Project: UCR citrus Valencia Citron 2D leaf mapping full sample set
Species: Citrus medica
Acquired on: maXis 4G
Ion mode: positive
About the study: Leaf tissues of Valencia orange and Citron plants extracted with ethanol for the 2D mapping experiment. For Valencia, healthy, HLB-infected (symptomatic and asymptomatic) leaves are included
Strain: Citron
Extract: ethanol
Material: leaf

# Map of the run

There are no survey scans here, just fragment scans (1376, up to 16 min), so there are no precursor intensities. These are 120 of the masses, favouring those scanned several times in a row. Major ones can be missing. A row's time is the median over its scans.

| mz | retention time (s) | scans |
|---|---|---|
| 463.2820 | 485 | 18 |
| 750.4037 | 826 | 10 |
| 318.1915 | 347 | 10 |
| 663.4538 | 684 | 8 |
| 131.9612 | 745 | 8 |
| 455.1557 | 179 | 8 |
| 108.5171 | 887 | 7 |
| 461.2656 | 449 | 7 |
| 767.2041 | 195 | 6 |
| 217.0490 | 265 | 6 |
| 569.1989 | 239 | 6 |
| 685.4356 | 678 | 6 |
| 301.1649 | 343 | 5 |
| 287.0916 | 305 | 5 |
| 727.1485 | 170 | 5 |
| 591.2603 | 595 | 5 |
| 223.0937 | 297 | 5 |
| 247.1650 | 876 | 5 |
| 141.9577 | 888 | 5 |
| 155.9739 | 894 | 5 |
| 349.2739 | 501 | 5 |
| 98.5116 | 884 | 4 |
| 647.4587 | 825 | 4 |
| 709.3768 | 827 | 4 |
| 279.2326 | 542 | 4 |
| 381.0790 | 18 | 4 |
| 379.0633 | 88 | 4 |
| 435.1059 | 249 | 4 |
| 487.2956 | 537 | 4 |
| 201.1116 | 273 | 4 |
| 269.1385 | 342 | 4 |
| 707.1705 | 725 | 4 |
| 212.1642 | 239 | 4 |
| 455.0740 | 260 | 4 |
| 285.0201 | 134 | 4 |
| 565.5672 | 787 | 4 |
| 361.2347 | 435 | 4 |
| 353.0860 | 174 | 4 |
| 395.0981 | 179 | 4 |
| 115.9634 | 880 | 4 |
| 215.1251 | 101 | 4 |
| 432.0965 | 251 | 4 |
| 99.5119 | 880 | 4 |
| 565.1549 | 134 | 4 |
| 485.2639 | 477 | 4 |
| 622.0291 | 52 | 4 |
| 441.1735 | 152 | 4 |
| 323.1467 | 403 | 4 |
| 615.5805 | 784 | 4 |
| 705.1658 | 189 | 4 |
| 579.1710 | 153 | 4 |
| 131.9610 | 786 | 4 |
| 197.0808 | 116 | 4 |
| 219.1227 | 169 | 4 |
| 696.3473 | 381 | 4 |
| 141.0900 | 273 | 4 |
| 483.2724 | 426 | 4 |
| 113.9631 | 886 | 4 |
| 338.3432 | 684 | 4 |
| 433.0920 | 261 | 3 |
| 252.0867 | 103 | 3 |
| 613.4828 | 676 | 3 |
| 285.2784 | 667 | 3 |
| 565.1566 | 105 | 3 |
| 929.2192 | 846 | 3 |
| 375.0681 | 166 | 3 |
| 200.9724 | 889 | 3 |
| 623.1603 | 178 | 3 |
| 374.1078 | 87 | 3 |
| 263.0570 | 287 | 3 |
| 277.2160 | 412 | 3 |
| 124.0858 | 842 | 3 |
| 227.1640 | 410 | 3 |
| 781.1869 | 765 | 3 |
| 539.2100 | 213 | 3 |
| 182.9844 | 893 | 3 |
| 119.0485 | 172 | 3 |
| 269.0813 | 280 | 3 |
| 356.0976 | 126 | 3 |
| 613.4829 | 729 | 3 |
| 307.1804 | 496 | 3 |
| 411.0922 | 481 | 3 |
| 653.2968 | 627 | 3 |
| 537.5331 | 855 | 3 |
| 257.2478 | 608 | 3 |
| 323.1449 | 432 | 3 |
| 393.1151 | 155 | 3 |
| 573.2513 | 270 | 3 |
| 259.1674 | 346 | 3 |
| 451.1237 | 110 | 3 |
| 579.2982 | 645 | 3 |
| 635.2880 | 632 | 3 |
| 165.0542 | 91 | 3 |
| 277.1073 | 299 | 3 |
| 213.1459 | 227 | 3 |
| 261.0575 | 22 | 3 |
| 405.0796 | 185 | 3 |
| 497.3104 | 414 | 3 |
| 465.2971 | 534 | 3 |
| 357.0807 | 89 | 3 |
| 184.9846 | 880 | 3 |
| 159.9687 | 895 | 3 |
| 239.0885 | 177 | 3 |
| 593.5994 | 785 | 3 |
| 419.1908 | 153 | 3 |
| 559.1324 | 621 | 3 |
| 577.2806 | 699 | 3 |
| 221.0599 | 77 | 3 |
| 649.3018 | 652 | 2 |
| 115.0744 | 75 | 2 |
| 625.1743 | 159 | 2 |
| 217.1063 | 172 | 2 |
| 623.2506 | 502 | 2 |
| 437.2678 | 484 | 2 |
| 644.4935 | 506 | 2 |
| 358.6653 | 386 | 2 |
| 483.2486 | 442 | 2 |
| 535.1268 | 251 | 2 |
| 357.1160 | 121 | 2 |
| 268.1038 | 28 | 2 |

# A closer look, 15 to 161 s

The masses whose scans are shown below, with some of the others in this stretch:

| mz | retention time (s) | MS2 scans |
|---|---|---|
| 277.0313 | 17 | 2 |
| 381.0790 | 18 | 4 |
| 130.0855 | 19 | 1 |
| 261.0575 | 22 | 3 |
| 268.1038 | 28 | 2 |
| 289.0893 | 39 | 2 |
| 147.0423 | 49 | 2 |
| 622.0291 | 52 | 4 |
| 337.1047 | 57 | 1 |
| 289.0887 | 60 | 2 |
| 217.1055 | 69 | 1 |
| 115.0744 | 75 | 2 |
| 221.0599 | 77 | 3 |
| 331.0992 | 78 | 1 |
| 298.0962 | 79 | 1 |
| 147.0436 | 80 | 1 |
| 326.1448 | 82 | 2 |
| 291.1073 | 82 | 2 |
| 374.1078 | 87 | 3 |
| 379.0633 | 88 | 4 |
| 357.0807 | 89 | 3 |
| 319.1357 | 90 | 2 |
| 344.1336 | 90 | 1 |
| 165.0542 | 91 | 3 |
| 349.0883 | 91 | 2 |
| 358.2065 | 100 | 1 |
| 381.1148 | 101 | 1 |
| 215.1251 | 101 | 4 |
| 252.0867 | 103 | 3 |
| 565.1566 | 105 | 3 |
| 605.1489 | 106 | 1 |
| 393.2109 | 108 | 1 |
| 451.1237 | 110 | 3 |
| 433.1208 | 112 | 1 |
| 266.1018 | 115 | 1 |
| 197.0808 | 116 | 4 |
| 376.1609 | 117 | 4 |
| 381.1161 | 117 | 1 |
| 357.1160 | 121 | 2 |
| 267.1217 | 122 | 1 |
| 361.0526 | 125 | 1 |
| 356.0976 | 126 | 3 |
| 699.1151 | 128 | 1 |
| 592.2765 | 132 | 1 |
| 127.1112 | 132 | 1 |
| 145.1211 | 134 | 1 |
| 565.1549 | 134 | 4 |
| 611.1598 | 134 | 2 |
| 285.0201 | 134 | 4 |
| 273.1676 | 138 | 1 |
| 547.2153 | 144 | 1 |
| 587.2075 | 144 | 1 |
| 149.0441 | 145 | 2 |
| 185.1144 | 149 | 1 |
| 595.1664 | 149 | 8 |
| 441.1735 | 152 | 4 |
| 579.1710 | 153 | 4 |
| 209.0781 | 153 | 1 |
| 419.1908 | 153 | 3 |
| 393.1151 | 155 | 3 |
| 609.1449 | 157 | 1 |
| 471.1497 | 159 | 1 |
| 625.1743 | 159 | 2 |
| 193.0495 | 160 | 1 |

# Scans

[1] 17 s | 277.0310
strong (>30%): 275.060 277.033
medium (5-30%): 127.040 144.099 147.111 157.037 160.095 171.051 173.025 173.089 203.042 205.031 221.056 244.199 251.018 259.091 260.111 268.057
No formula scored well. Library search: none.

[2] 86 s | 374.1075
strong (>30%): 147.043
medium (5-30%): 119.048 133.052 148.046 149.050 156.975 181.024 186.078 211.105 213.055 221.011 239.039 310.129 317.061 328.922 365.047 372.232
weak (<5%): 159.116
Tentatively Coumaroyl + C6H9O8, O=C(C=Cc1ccc(O)cc1)OC(C(=O)O)C(O)C(O)C(O)C(=O)O or a related isomer (C15H16O10, [M+NH4]+). Another ion of the same compound would help confirm this.

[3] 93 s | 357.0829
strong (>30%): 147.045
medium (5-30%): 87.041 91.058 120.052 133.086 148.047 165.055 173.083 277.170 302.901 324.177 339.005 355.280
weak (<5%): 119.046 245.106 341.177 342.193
Comes out with scan 2, and the two masses fit one molecule, C15H16O10, as [M+NH4]+ there and [M+H]+ here. [M+H]+ of C15H16O10, probably Coumaroyl + C6H9O8, O=C(C=Cc1ccc(O)cc1)OC(C(=O)O)C(O)C(O)C(O)C(=O)O. A better scan would help confirm this.
Candidates for C15H16O10 [M+H]+, with the chance of each: Coumaroyl + C6H9O8, O=C(C=Cc1ccc(O)cc1)OC(C(=O)O)C(O)C(O)C(O)C(=O)O (75%); other (25%)

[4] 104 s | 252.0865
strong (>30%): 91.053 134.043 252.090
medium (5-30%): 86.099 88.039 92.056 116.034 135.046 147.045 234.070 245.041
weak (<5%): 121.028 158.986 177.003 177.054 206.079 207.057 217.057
Tentative: Phenylacetylaspartic acid (C12H13NO5, [M+H]+), C(C(=O)O)C(NC(=O)Cc1ccccc1)C(=O)O, or a close isomer. (Organic acids and derivatives > Carboxylic acids and derivatives)

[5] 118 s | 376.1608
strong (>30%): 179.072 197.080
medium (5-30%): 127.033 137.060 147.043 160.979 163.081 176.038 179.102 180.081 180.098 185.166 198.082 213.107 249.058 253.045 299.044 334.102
The ion is C16H26NO9+.

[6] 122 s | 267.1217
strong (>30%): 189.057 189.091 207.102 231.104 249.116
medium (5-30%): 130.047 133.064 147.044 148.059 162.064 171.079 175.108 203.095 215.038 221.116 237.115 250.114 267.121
The ion is C14H19O5+. A better scan would help confirm this. Much of the strong signal is not assigned to this ion.

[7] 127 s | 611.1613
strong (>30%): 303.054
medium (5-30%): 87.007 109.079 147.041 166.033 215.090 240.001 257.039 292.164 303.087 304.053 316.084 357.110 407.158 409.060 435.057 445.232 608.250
The ion is C27H31O16+. Likely class: Flavonoids.

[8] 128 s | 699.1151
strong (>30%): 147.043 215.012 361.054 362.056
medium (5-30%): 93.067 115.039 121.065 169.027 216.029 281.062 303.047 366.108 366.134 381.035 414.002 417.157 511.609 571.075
Best ion formula, uncertain: C30H28NaO18+. Another ion of the same compound would help confirm this.

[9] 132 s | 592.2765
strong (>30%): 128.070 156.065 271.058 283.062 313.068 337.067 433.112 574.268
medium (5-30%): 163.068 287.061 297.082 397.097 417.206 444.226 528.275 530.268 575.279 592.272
Losses from the precursor: H2O to 574.268. No formula scored well. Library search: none.

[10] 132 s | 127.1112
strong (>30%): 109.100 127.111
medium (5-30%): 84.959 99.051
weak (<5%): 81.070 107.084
The ion is C8H15O+.

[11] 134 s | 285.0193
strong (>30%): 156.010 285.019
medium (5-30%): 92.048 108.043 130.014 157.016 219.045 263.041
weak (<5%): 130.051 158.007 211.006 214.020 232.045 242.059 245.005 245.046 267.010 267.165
[M+H]+ of C10H9ClN4O2S, probably Sulfachloropyridazine, Nc1ccc(S(=O)(=O)Nc2ccc(Cl)nn2)cc1. Likely class: Benzene and substituted derivatives.
Candidates for C10H9ClN4O2S [M+H]+, with the chance of each: Sulfachloropyridazine, Nc1ccc(S(=O)(=O)Nc2ccc(Cl)nn2)cc1 (79%); Sulfaclozine, Nc1ccc(S(=O)(=O)Nc2cncc(Cl)n2)cc1 (5%); other (16%)

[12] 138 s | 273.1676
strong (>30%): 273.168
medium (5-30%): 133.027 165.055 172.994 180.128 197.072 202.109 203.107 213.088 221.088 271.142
The ion is C12H26NaO5+. Another ion of the same compound would help confirm this.

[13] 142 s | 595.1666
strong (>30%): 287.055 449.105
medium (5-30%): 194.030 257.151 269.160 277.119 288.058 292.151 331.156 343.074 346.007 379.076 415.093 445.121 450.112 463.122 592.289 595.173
The ion is C27H31O15+.

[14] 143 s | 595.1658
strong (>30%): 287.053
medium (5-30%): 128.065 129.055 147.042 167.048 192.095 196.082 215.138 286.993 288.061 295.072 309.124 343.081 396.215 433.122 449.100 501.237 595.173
The ion is C27H31O15+. Likely class: Flavonoids.

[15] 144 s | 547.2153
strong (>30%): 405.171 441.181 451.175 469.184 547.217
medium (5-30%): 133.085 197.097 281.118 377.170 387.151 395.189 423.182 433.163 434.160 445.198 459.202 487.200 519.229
Best ion formula, uncertain: C28H35O11+.

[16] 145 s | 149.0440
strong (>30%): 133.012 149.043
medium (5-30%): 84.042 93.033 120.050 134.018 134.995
Best ion formula, uncertain: C4H6N4NaO+. A better scan would help confirm this.

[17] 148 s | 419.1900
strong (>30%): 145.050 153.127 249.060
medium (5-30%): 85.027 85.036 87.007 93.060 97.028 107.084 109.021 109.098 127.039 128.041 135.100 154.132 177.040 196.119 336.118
Best ion formula, uncertain: C19H31O10+.
Candidates for C19H30O10 [M+H]+, with the chance of each: CC(C)C1=CC(OC2OC(COC(=O)CC(=O)O)C(O)C(O)C2O)C(C)(O)CC1 (18%); other (82%)

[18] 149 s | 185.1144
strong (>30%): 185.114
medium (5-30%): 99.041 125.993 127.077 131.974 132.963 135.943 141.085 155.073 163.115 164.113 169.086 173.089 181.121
Best ion formula, uncertain: C6H13N6O+. Another ion of the same compound would help confirm this.

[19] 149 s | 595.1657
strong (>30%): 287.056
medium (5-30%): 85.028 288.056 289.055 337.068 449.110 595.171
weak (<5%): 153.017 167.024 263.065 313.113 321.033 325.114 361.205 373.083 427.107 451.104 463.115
The ion is C27H31O15+.

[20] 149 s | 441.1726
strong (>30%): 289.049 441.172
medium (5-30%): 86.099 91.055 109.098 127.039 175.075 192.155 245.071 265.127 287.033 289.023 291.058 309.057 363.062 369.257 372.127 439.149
Best ion formula, uncertain: C19H30NaO10+. A better scan would help confirm this.

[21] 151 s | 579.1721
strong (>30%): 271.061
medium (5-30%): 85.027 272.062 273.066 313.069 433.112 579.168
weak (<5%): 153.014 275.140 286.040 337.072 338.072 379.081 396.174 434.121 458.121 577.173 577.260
Losses from the precursor: C6H10O4 to 433.112. Tentatively Isorhoifolin, CC1OC(OCC2OC(Oc3cc(O)c4c(=O)cc(-c5ccc(O)cc5)oc4c3)C(O)C(O)C2O)C(O)C(O)C1O or a related isomer (C27H30O14, [M+H]+).

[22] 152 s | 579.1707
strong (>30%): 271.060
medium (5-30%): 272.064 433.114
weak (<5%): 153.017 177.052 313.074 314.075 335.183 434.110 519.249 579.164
Losses from the precursor: C6H10O4 to 433.114. Tentatively Isorhoifolin, CC1OC(OCC2OC(Oc3cc(O)c4c(=O)cc(-c5ccc(O)cc5)oc4c3)C(O)C(O)C2O)C(O)C(O)C1O or a related isomer (C27H30O14, [M+H]+).

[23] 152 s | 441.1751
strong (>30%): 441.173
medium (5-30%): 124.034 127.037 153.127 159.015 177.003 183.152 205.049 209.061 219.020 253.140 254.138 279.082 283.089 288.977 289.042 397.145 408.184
Best ion formula, uncertain: C19H30NaO10+. A better scan would help confirm this.

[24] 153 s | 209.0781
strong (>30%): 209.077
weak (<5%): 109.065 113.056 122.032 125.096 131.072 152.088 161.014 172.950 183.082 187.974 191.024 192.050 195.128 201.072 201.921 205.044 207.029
The ion is C9H14NaO4+. Another ion of the same compound would help confirm this.

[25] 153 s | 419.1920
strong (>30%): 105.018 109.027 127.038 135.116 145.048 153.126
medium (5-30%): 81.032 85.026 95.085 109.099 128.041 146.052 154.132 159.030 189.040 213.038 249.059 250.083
Losses from the precursor: C12H20O10 to 95.085. Likely formula C19H30O10 ([M+H]+, ion C19H31O10+).
Candidates for C19H30O10 [M+H]+, with the chance of each: CC(C)C1=CC(OC2OC(COC(=O)CC(=O)O)C(O)C(O)C2O)C(C)(O)CC1 (27%); CC(C)C1=C(OC2OC(COC(=O)CC(=O)O)C(O)C(O)C2O)CC(C)(O)CC1 (5%); other (68%)

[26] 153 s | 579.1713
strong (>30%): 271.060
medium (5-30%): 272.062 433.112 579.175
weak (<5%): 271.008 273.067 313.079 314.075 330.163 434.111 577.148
Losses from the precursor: C6H10O4 to 433.112. Tentatively Isorhoifolin, CC1OC(OCC2OC(Oc3cc(O)c4c(=O)cc(-c5ccc(O)cc5)oc4c3)C(O)C(O)C2O)C(O)C(O)C1O or a related isomer (C27H30O14, [M+H]+).

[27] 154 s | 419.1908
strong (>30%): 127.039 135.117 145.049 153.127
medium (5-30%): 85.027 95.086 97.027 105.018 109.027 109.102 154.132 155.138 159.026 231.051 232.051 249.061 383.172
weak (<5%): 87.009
Likely formula C19H30O10 ([M+H]+, ion C19H31O10+). Likely class: Prenol lipids.
Candidates for C19H30O10 [M+H]+, with the chance of each: CC(C)C1=CC(OC2OC(COC(=O)CC(=O)O)C(O)C(O)C2O)C(C)(O)CC1 (27%); CC(C)C1=C(OC2OC(COC(=O)CC(=O)O)C(O)C(O)C2O)CC(C)(O)CC1 (5%); other (68%)

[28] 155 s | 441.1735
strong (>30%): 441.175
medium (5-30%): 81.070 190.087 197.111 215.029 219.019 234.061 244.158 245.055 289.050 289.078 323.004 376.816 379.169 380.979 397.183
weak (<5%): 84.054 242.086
Appears at about the same time as scan 25, and the two masses fit one molecule, C19H30O10, as [M+H]+ there and [M+Na]+ here. The ion is then C19H30NaO10+.

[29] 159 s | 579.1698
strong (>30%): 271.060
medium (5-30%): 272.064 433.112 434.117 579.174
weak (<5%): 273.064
Losses from the precursor: C6H10O4 to 433.112. Tentatively Isorhoifolin, CC1OC(OCC2OC(Oc3cc(O)c4c(=O)cc(-c5ccc(O)cc5)oc4c3)C(O)C(O)C2O)C(O)C(O)C1O or a related isomer (C27H30O14, [M+H]+).

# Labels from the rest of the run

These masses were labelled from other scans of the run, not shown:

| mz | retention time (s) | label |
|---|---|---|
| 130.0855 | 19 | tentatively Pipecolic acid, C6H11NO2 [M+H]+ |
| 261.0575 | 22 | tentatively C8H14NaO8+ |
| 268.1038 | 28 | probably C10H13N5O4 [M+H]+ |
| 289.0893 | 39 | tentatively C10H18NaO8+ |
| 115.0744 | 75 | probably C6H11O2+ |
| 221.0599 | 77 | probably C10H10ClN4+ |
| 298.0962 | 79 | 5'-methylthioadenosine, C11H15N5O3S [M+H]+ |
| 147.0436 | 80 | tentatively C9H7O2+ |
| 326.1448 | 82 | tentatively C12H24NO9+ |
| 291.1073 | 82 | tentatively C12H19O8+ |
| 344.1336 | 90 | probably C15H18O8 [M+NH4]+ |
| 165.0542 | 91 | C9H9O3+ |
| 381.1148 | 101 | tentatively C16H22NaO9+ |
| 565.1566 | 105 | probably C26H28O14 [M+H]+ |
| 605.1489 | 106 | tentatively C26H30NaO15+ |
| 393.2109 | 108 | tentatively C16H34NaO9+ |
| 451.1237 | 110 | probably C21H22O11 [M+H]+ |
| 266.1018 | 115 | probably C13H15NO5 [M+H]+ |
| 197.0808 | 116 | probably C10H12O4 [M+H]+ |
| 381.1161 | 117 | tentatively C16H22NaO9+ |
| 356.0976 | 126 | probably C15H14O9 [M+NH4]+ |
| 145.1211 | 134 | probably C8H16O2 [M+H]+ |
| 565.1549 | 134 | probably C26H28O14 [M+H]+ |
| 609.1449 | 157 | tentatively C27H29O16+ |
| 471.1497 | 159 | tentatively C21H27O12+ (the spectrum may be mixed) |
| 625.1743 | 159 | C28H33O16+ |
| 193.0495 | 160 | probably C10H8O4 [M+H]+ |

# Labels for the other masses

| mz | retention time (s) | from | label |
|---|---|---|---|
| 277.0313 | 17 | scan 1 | not assigned |
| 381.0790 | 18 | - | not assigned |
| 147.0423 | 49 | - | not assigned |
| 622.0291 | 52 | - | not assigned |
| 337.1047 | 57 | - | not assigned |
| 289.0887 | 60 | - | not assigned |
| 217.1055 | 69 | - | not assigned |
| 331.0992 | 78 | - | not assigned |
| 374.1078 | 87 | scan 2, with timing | probably [M+NH4]+ of the molecule that gives 357.0807 (likely Coumaroyl + C6H9O8) |
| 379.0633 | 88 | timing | probably [M+Na]+ of the molecule that gives 357.0807 (likely Coumaroyl + C6H9O8) |
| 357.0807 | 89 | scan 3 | likely Coumaroyl + C6H9O8, C15H16O10 [M+H]+ |
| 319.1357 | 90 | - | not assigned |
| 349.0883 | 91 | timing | probably [M+Na]+ of the molecule that gives 344.1336 (C15H18O8) |
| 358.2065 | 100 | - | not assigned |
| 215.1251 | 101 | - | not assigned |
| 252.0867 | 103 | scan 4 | tentatively Phenylacetylaspartic acid or an isomer, C12H13NO5 [M+H]+ |
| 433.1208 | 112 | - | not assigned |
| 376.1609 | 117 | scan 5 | C16H26NO9+ |
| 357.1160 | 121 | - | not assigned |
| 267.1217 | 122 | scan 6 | probably C14H19O5+ (the spectrum may be mixed) |
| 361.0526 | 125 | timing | probably [M+Na]+ of the molecule that gives 356.0976 (C15H14O9) |
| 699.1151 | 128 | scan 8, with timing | probably [2M+Na]+ of the molecule that gives 356.0976 (C15H14O9) |
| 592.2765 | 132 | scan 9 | not assigned |
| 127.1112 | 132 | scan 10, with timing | probably [M+H-H2O]+ of the molecule that gives 145.1211 (C8H16O2) |
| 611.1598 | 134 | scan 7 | C27H31O16+ |
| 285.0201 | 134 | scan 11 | likely Sulfachloropyridazine, C10H9ClN4O2S [M+H]+, often an added standard |
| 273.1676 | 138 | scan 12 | probably C12H26NaO5+ |
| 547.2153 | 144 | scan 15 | tentatively C28H35O11+ |
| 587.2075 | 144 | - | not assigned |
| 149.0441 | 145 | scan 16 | tentatively C4H6N4NaO+ |
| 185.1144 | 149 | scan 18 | tentatively C6H13N6O+ |
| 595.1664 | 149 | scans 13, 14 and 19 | C27H31O15+ |
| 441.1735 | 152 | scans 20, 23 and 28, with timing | probably [M+Na]+ of the molecule that gives 419.1908 (C19H30O10) |
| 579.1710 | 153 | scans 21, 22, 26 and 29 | tentatively Isorhoifolin or an isomer, C27H30O14 [M+H]+ |
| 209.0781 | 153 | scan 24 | probably C9H14NaO4+ |
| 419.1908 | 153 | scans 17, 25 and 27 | probably C19H30O10 [M+H]+ |
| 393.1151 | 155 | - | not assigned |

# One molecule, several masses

- At 89 s, 3 masses probably come from one molecule, likely Coumaroyl + C6H9O8 (C15H16O10): 357.0807 [M+H]+, 379.0633 [M+Na]+ and 374.1078 [M+NH4]+.
- At 90 s, 2 masses probably come from one molecule, C15H18O8: 344.1336 [M+NH4]+ and 349.0883 [M+Na]+.
- At 126 s, 3 masses probably come from one molecule, C15H14O9: 356.0976 [M+NH4]+, 361.0526 [M+Na]+ and 699.1151 [2M+Na]+.
- At 134 s, 2 masses probably come from one molecule, C8H16O2: 145.1211 [M+H]+ and 127.1112 [M+H-H2O]+.
- At 153 s, 2 masses probably come from one molecule, C19H30O10: 419.1908 [M+H]+ and 441.1735 [M+Na]+.